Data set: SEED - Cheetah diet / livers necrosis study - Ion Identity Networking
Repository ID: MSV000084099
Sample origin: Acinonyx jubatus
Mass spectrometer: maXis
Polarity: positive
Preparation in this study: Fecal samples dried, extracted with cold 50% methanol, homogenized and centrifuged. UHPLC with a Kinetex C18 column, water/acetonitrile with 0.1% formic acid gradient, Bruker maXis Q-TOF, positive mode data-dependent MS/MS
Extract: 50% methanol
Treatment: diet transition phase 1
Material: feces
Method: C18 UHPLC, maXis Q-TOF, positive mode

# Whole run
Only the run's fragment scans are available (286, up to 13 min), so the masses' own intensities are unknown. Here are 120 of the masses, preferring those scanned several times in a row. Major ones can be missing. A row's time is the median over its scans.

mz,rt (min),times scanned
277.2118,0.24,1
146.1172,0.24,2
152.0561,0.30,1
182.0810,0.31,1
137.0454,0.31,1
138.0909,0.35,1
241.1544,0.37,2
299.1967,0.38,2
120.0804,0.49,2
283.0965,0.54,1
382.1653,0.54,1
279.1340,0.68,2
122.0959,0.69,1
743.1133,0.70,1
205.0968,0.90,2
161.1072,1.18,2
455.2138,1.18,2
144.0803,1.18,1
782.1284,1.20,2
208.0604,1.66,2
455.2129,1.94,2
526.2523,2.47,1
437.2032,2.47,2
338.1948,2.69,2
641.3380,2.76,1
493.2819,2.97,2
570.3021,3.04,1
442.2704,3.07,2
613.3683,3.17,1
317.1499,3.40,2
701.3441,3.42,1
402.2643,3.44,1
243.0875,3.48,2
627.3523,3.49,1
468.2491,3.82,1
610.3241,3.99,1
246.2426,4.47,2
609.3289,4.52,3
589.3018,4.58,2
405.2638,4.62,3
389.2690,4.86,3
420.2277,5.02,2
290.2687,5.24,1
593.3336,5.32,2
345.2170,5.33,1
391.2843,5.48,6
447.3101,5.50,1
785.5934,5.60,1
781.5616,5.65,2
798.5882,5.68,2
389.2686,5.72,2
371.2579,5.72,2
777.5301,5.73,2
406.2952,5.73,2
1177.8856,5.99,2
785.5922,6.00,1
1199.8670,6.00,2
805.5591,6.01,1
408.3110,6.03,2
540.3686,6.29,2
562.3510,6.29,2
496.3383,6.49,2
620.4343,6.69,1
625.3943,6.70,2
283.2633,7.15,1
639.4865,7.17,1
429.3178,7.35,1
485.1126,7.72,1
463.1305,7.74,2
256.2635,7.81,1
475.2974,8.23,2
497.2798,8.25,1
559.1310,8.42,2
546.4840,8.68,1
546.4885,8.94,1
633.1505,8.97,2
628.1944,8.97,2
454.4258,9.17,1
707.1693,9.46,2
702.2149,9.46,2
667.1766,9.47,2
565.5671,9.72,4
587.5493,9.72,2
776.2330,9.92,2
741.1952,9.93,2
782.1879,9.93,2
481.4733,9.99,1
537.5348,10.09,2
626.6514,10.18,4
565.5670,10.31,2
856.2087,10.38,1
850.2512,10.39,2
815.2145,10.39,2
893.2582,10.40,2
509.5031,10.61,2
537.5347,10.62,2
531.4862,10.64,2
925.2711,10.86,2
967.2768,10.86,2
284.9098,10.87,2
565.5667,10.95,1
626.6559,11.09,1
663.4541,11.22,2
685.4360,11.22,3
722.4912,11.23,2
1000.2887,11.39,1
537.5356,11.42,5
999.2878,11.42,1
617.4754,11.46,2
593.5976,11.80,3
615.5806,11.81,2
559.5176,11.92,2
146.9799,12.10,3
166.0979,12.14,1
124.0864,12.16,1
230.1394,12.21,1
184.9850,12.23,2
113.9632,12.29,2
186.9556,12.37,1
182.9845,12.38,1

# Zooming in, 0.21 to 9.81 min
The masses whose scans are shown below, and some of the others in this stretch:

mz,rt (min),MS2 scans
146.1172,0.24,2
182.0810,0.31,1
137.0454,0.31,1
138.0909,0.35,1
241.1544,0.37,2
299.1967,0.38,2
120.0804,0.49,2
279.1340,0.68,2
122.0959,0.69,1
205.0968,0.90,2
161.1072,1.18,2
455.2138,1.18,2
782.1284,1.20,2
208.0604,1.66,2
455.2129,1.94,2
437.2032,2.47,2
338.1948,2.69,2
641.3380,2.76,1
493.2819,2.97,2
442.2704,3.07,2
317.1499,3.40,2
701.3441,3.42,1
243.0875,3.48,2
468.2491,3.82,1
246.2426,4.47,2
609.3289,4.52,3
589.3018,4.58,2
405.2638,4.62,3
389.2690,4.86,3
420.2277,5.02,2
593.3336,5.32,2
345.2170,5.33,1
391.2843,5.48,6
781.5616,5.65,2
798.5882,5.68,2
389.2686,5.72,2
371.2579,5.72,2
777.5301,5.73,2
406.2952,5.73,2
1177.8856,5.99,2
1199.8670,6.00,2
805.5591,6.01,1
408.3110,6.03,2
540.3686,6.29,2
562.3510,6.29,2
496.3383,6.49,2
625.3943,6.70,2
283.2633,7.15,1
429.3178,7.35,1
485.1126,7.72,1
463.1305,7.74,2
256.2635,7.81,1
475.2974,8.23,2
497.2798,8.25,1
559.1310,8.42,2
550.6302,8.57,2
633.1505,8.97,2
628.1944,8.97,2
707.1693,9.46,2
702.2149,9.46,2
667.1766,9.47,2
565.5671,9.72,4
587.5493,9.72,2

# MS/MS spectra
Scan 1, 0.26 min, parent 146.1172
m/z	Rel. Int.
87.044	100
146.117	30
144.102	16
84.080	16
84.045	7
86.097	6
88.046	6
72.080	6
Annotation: Tentatively Acetylcholine, CC(=O)OCC[N+](C)(C)C (C7H16NO2, [M]+). (p = 0.57).
Peaks: 72.080 = C4H10N+ loss of C3H6O2 | 84.045 = C4H6NO+ | 84.080 = C5H10N+ loss of C2H6O2 | 86.097 = C5H12N+ loss of C2H4O2 | 87.044 = C4H7O2+ loss of C3H9N | 146.117 = precursor
Structure candidates for C7H16NO2 [M]+, most likely first: Acetylcholine, CC(=O)OCC[N+](C)(C)C 57% | Deoxycarnitine, C[N+](C)(C)CCCC(=O)O 9% | something else 34%

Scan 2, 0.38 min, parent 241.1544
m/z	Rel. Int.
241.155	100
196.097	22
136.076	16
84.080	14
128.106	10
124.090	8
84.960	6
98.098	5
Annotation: Composition C12H21N2O3+; not identified further. A better scan would help confirm this.

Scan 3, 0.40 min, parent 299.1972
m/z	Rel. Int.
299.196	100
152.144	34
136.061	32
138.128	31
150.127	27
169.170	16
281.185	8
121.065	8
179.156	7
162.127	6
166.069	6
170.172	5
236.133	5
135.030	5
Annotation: Ion formula probably C15H27N2O4+. A better scan would help confirm this. (p = 0.61).
Peaks: 121.065 = C8H9O+ loss of C7H18N2O3 | 135.030 = C7H5NO2+• | 136.061 = C4H10NO4+ loss of C11H17N | 138.128 = C9H16N+ loss of C6H11NO4 | 150.127 = C10H16N+ loss of C5H11NO4 | 152.144 = C10H18N+ loss of C5H9NO4 | 162.127 = C11H16N+ loss of C4H11NO4 | 169.170 = C10H21N2+ loss of C5H6O4 | 281.185 = C15H25N2O3+ loss of H2O | 299.196 = precursor

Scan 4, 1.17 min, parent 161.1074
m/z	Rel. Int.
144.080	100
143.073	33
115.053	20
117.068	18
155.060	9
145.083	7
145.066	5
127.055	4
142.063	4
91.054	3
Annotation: Likely Tryptamine, NCCc1c[nH]c2ccccc12 (C10H12N2, [M+H]+). (p = 0.83). Likely class: Indoles and derivatives.
Peaks: 115.053 = C9H7+ loss of CH6N2 | 143.073 = C10H9N+• | 144.080 = C10H10N+ loss of NH3
Structure candidates for C10H12N2 [M+H]+, most likely first: Tryptamine, NCCc1c[nH]c2ccccc12 83% | something else 17%

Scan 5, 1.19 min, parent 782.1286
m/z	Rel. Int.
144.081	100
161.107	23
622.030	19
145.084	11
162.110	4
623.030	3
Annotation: Low-mass fragments fit 161.107 C10H13N2+, 144.081 C10H10N+.

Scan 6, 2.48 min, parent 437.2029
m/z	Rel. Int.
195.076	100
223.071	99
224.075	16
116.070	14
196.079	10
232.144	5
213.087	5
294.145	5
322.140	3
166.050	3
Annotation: Ion formula probably C20H29N4O7+. (p = 0.58).
Peaks: 116.070 = C5H10NO2+ | 195.076 = C9H11N2O3+ | 213.087 = C9H13N2O4+ | 223.071 = C10H11N2O4+ | 232.144 = C13H18N3O+

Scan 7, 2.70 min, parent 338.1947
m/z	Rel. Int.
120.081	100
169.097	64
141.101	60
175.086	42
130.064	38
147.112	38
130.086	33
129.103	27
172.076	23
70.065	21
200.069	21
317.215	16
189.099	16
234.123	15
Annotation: Ion formula probably C16H29NNaO5+. This ion alone may not settle the call. (p = 0.55).
Peaks: 70.065 = C4H8N+ | 120.081 = C8H10N+ | 130.064 = C9H8N+ | 130.086 = C6H12NO2+ | 172.076 = C11H10NO+

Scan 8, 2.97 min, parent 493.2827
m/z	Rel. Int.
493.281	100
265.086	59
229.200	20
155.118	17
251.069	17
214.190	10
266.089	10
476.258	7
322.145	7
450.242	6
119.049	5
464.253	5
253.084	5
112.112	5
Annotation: Composition C28H37N4O4+; not identified further.

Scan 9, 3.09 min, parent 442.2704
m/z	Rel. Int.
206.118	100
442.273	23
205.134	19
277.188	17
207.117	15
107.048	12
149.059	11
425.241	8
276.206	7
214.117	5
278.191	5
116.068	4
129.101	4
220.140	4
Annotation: Ion formula probably C25H36N3O4+. A better scan would help confirm this.

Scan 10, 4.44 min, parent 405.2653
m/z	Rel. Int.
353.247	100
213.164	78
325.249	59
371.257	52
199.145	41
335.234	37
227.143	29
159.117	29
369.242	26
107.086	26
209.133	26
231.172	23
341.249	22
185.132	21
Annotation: Composition C24H37O5+; not identified further.

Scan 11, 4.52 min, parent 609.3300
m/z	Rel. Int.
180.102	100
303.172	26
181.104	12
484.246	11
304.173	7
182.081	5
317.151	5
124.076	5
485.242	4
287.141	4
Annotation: C33H45N4O7+; most likely C33H44N4O7 as [M+H]+. No structure assigned. (p = 0.87). Likely class: Tetrapyrroles and derivatives.
Peaks: 124.076 = C7H10NO+ | 180.102 = C10H14NO2+ | 182.081 = C9H12NO3+ | 303.172 = C20H21N3+• | 484.246 = C31H34NO4+ | 485.242 = C30H33N2O4+

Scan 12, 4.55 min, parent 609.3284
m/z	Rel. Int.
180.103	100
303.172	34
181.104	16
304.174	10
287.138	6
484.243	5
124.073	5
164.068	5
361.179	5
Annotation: C33H45N4O7+; most likely C33H44N4O7 as [M+H]+. No structure assigned.

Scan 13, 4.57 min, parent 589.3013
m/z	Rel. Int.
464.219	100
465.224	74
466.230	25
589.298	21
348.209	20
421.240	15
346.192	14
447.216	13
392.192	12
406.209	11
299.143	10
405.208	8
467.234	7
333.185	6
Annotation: C33H41N4O6+; most likely C33H40N4O6 as [M+H]+. No structure assigned. (p = 0.86). Likely class: Tetrapyrroles and derivatives.
Peaks: 299.143 = C22H19O+ | 346.192 = C24H26O2+• | 392.192 = C20H28N2O6+• | 406.209 = C21H30N2O6+• | 421.240 = C30H31NO+• | 447.216 = C28H31O5+ loss of C5H10N4O | 464.219 = C31H30NO3+ | 465.224 = C26H31N3O5+• | 589.298 = precursor
Structure candidates for C33H40N4O6 [M+H]+, most likely first: CC=C1C(=CC2=NC(=Cc3[nH]c(CC4NC(=O)C(CC)=C4C)c(C)c3CCC(=O)O)C(CCC(=O)O)=C2C)NC(=O)C1C (in silico) 13% | something else 87%

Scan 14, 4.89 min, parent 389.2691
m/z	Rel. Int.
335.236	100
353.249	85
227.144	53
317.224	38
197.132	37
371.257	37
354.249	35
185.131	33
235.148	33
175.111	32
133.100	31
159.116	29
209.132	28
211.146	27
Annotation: Composition C24H37O4+; not identified further. (p = 0.98). Likely class: Steroids and steroid derivatives. A better scan would help confirm this.
Peaks: 133.100 = C10H13+ | 159.116 = C12H15+ | 175.111 = C12H15O+ | 197.132 = C15H17+ loss of C9H20O4 | 209.132 = C16H17+ | 335.236 = C24H31O+ loss of 3 H2O | 371.257 = C24H35O3+ loss of H2O
Structure candidates, most likely first: 3-Dehydrocholic acid, CC(CCC(=O)O)C1CCC2C3C(O)CC4CC(=O)CCC4(C)C3CC(O)C12C as [M+H-H2O]+ 13% | 3,12-Diketocholanic acid, CC(CCC(=O)O)C1CCC2C3CCC4CC(=O)CCC4(C)C3CC(=O)C12C as [M+H]+ 6% | CC(CCC(=O)O)C1CCC2C3C(O)CC4(O)CC(O)CCC4(C)C3CC(O)C12C as [M+H-2H2O]+ 4% | CC(CCC(=O)O)C1CCC2C3C(O)C(O)C4CC(O)CCC4(C)C3CC(O)C12C as [M+H-2H2O]+ 4% | 1beta-Hydroxycholic acid, CC(CCC(=O)O)C1CCC2C3C(O)CC4CC(O)CC(O)C4(C)C3CC(O)C12C as [M+H-2H2O]+ 3% | something else 70%

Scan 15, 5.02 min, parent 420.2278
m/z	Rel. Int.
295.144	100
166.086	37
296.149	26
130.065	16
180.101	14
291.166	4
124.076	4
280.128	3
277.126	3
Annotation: Ion formula probably C25H30N3O3+. (p = 0.61).
Peaks: 130.065 = C9H8N+ | 166.086 = C9H12NO2+ | 180.101 = C10H14NO2+ | 295.144 = C18H19N2O2+ loss of C7H11NO

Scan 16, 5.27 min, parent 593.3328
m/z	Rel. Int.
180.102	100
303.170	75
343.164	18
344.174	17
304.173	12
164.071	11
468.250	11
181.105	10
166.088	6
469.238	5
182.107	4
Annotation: Tentatively Urobilinogen, CCC1=C(C)C(Cc2[nH]c(Cc3[nH]c(CC4NC(=O)C(C)=C4CC)c(C)c3CCC(=O)O)c(CCC(=O)O)c2C)NC1=O (C33H44N4O6, [M+H]+). (p = 0.64). Likely class: Tetrapyrroles and derivatives.
Peaks: 164.071 = C9H10NO2+ | 180.102 = C10H14NO2+ | 303.170 = C17H23N2O3+ | 343.164 = C19H23N2O4+ | 344.174 = C22H22N3O+
Structure candidates for C33H44N4O6 [M+H]+, most likely first: Urobilinogen, CCC1=C(C)C(Cc2[nH]c(Cc3[nH]c(CC4NC(=O)C(C)=C4CC)c(C)c3CCC(=O)O)c(CCC(=O)O)c2C)NC1=O 64% | CCC1=C(C)C(Cc2[nH]c(Cc3[nH]c(CC4NC(=O)C(CC)=C4C)c(C)c3CCC(=O)O)c(CCC(=O)O)c2C)NC1=O 6% | something else 30%

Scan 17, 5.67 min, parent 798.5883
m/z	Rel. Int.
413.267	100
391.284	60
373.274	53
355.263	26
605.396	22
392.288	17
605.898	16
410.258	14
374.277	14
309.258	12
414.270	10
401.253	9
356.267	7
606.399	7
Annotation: Ion formula probably C48H80NO8+. This ion alone may not settle the call. (p = 0.88).
Peaks: 309.258 = C23H33+ | 355.263 = C24H35O2+ | 373.274 = C24H37O3+ | 391.284 = C24H39O4+ | 401.253 = C21H37O7+ | 410.258 = C30H34O+• | 413.267 = C26H37O4+

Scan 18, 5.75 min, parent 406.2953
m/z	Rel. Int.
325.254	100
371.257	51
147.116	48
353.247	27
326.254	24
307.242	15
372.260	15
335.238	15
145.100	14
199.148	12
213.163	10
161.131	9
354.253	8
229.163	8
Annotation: C24H40NO4+; most likely C24H36O4 as [M+NH4]+. No structure assigned. (p = 0.96). Likely class: Steroids and steroid derivatives.
Peaks: 145.100 = C11H13+ | 147.116 = C11H15+ | 161.131 = C12H17+ | 199.148 = C15H19+ | 213.163 = C16H21+ loss of C8H19NO4 | 307.242 = C23H31+ | 353.247 = C24H33O2+ loss of 2 H2O + NH3 | 371.257 = C24H35O3+ loss of H2O + NH3
Structure candidates for C24H36O4 [M+NH4]+, most likely first: 3,12-Diketocholanic acid, CC(CCC(=O)O)C1CCC2C3CCC4CC(=O)CCC4(C)C3CC(=O)C12C 45% | 3,7-Diketocholanic acid, CC(CCC(=O)O)C1CCC2C3C(=O)CC4CC(=O)CCC4(C)C3CCC12C 7% | something else 48%

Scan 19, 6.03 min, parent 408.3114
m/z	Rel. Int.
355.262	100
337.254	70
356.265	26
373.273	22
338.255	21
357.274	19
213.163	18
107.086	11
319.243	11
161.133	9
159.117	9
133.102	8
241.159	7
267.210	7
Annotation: [M+NH4]+ of C24H38O4; a weak lead is 7alpha-hydroxy-3-oxo-5beta-cholan-24-oate, CC(CCC(=O)O)C1CCC2C3C(O)CC4CC(=O)CCC4(C)C3CCC12C or something close to it. (p = 0.63). Likely class: Steroids and steroid derivatives. A better scan would help confirm this.
Peaks: 107.086 = C8H11+ | 159.117 = C12H15+ | 161.133 = C12H17+ | 213.163 = C16H21+ | 355.262 = C24H35O2+ loss of 2 H2O + NH3 | 373.273 = C24H37O3+ loss of H2O + NH3

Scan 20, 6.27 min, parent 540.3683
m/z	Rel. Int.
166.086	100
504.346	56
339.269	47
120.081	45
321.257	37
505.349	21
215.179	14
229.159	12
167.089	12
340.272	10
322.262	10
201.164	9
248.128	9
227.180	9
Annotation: Putatively Phe-DCA (C33H49NO5, [M+H]+): CC(CCC(=O)NC(Cc1ccccc1)C(=O)O)C1CCC2C3CCC4CC(O)CCC4(C)C3CC(O)C12C The spectrum does not separate it from Phenylalanine conjugated chenodeoxycholic acid (CC(CCC(=O)NC(Cc1ccccc1)C(=O)O)C1CCC2C3C(O)CC4CC(O)CCC4(C)C3CCC12C).
Peaks: 120.081 = C8H10N+ | 166.086 = C9H12NO2+ | 215.179 = C16H23+ | 229.159 = C16H21O+ | 248.128 = C14H18NO3+ | 321.257 = C24H33+ | 339.269 = C24H35O+ | 504.346 = C33H46NO3+ loss of 2 H2O

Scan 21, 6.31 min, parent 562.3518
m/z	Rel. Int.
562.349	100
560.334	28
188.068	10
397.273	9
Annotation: Comes out with scan 20, and together they fit one molecule, C33H49NO5, as [M+H]+ there and [M+Na]+ here. That would make the ion C33H49NNaO5+.

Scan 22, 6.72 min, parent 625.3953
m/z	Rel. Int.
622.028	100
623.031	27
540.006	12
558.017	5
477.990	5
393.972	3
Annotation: Ion formula probably C34H57O10+. This spectrum alone may not be enough to confirm it. Much of the strong signal is not assigned to this ion.

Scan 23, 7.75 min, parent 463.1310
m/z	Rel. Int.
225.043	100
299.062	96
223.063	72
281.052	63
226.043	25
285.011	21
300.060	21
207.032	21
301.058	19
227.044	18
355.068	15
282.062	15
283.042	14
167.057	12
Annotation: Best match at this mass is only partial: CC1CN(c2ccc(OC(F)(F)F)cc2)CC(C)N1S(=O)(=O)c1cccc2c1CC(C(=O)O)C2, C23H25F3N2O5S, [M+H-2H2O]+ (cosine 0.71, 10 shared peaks).

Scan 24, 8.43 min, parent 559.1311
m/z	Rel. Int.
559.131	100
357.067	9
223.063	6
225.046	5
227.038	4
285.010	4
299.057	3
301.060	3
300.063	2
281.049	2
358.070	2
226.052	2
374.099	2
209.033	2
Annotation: Reads as siloxane background ion. A better scan would help confirm this. (p = 0.93)

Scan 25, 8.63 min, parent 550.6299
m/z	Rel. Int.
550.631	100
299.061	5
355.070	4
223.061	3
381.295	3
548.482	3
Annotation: Reads as siloxane background ion. (p = 0.95)

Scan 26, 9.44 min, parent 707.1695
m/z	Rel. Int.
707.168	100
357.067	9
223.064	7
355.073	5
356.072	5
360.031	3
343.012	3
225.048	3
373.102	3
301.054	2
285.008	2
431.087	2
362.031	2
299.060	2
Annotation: Reads as siloxane background ion. A better scan would help confirm this. (p = 0.93)

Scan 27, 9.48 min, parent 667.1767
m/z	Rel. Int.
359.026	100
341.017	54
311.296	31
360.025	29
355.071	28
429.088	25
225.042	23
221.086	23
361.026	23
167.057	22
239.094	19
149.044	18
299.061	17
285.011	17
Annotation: Reads as siloxane background ion. (p = 0.95)

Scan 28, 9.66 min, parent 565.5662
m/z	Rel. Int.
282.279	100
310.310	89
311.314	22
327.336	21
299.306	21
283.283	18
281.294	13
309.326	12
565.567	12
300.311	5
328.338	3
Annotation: Likely N-[2-(hexadecanoylamino)ethyl]octadecanamide, CCCCCCCCCCCCCCCCCC(=O)NCCNC(=O)CCCCCCCCCCCCCCC or a close isomer (C36H72N2O2, [M+H]+). (p = 0.73). Likely class: Fatty Acyls.
Peaks: 281.294 = C18H37N2+ | 282.279 = C18H36NO+ | 309.326 = C20H41N2+ | 310.310 = C20H40NO+ | 327.336 = C20H43N2O+ | 565.567 = precursor

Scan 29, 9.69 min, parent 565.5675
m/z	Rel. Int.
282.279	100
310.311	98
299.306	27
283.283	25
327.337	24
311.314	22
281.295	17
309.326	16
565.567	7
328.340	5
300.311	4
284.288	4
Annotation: Likely N-[2-(hexadecanoylamino)ethyl]octadecanamide, CCCCCCCCCCCCCCCCCC(=O)NCCNC(=O)CCCCCCCCCCCCCCC or a close isomer (C36H72N2O2, [M+H]+). (p = 0.73). Likely class: Fatty Acyls.
Peaks: 281.295 = C18H37N2+ | 282.279 = C18H36NO+ | 299.306 = C18H39N2O+ | 309.326 = C20H41N2+ | 310.311 = C20H40NO+ | 327.337 = C20H43N2O+ | 565.567 = precursor

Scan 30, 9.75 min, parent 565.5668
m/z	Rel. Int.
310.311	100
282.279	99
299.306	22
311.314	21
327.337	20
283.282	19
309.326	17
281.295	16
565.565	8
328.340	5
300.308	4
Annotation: Likely N-[2-(hexadecanoylamino)ethyl]octadecanamide, CCCCCCCCCCCCCCCCCC(=O)NCCNC(=O)CCCCCCCCCCCCCCC or a close isomer (C36H72N2O2, [M+H]+). (p = 0.73). Likely class: Fatty Acyls.
Peaks: 281.295 = C18H37N2+ | 282.279 = C18H36NO+ | 299.306 = C18H39N2O+ | 309.326 = C20H41N2+ | 310.311 = C20H40NO+ | 327.337 = C20H43N2O+ | 565.565 = precursor

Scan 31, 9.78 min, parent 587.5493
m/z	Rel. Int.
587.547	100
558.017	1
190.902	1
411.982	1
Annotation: Comes out with scan 28, and the two masses fit one molecule, C36H72N2O2, as [M+H]+ there and [M+Na]+ here. So this ion is probably C36H72N2NaO2+.

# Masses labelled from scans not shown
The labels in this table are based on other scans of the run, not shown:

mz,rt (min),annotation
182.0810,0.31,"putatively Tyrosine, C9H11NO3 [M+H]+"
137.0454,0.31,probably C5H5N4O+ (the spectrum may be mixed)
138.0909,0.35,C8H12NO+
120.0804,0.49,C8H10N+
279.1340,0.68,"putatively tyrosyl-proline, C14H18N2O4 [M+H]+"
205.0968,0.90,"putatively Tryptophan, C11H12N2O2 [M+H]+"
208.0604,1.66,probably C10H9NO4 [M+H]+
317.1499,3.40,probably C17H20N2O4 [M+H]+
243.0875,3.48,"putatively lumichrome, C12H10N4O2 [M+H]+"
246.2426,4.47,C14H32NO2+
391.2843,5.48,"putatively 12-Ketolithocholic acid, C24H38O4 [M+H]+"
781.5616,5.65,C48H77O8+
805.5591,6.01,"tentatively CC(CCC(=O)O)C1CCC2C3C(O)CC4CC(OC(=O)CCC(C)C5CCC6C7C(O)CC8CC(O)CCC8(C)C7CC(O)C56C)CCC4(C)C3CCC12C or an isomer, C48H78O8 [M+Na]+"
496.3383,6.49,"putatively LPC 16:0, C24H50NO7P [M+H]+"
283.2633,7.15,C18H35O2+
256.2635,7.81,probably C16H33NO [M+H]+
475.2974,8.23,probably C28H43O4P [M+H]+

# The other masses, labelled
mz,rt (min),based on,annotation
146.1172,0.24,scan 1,"tentatively Acetylcholine, C7H16NO2 [M]+"
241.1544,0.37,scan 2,probably C12H21N2O3+
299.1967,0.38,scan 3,tentatively C15H27N2O4+
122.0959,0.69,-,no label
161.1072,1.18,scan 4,"likely Tryptamine, C10H12N2 [M+H]+"
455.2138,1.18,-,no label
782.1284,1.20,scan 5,no label
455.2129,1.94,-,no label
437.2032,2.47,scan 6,tentatively C20H29N4O7+
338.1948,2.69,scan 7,tentatively C16H29NNaO5+
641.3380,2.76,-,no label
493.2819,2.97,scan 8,probably C28H37N4O4+
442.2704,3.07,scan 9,tentatively C25H36N3O4+
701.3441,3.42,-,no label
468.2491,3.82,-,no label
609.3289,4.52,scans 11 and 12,probably C33H44N4O7 [M+H]+
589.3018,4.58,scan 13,probably C33H40N4O6 [M+H]+
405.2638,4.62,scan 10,probably C24H37O5+
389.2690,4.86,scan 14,probably C24H37O4+
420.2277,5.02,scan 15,tentatively C25H30N3O3+
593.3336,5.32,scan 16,"tentatively Urobilinogen, C33H44N4O6 [M+H]+"
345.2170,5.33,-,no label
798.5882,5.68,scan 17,tentatively C48H80NO8+
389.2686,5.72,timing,probably [M+H]+ of the molecule that gives 406.2952 (C24H36O4)
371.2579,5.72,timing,probably [M+H-H2O]+ of the molecule that gives 406.2952 (C24H36O4)
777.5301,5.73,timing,probably [2M+H]+ of the molecule that gives 406.2952 (C24H36O4)
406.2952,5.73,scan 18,probably C24H36O4 [M+NH4]+
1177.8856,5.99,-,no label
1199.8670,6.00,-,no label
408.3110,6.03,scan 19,"tentatively 7alpha-hydroxy-3-oxo-5beta-cholan-24-oate or an isomer, C24H38O4 [M+NH4]+"
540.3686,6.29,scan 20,"putatively Phe-DCA or an isomer, C33H49NO5 [M+H]+"
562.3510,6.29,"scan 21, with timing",probably [M+Na]+ of the molecule that gives 540.3686 (putatively Phe-DCA or an isomer)
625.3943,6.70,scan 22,tentatively C34H57O10+ (the spectrum may be mixed)
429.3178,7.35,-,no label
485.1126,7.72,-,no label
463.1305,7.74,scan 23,no label
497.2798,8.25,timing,probably [M+Na]+ of the molecule that gives 475.2974 (C28H43O4P)
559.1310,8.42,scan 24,probably a siloxane background ion
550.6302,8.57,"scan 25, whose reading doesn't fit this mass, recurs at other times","no label (perhaps background, or a peak's tail)"
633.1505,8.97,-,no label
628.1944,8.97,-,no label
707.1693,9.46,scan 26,probably a siloxane background ion
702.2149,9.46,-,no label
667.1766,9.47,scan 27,probably a siloxane background ion
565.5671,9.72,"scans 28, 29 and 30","likely N-[2-(hexadecanoylamino)ethyl]octadecanamide or an isomer, C36H72N2O2 [M+H]+, usually a lab contaminant"
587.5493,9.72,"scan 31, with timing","probably [M+Na]+ of the molecule that gives 565.5671 (likely N-[2-(hexadecanoylamino)ethyl]octadecanamide or an isomer), usually a lab contaminant"

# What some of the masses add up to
- At 5.73 min, 4 masses probably come from one molecule, C24H36O4: 406.2952 [M+NH4]+, 389.2686 [M+H]+, 371.2579 [M+H-H2O]+ and 777.5301 [2M+H]+.
- At 6.29 min, 2 masses probably come from one molecule, putatively Phe-DCA or an isomer (C33H49NO5): 540.3686 [M+H]+ and 562.3510 [M+Na]+.
- At 8.23 min, 2 masses probably come from one molecule, C28H43O4P: 475.2974 [M+H]+ and 497.2798 [M+Na]+.
- At 9.72 min, 2 masses probably come from one molecule, likely N-[2-(hexadecanoylamino)ethyl]octadecanamide or an isomer (C36H72N2O2), usually a lab contaminant: 565.5671 [M+H]+ and 587.5493 [M+Na]+.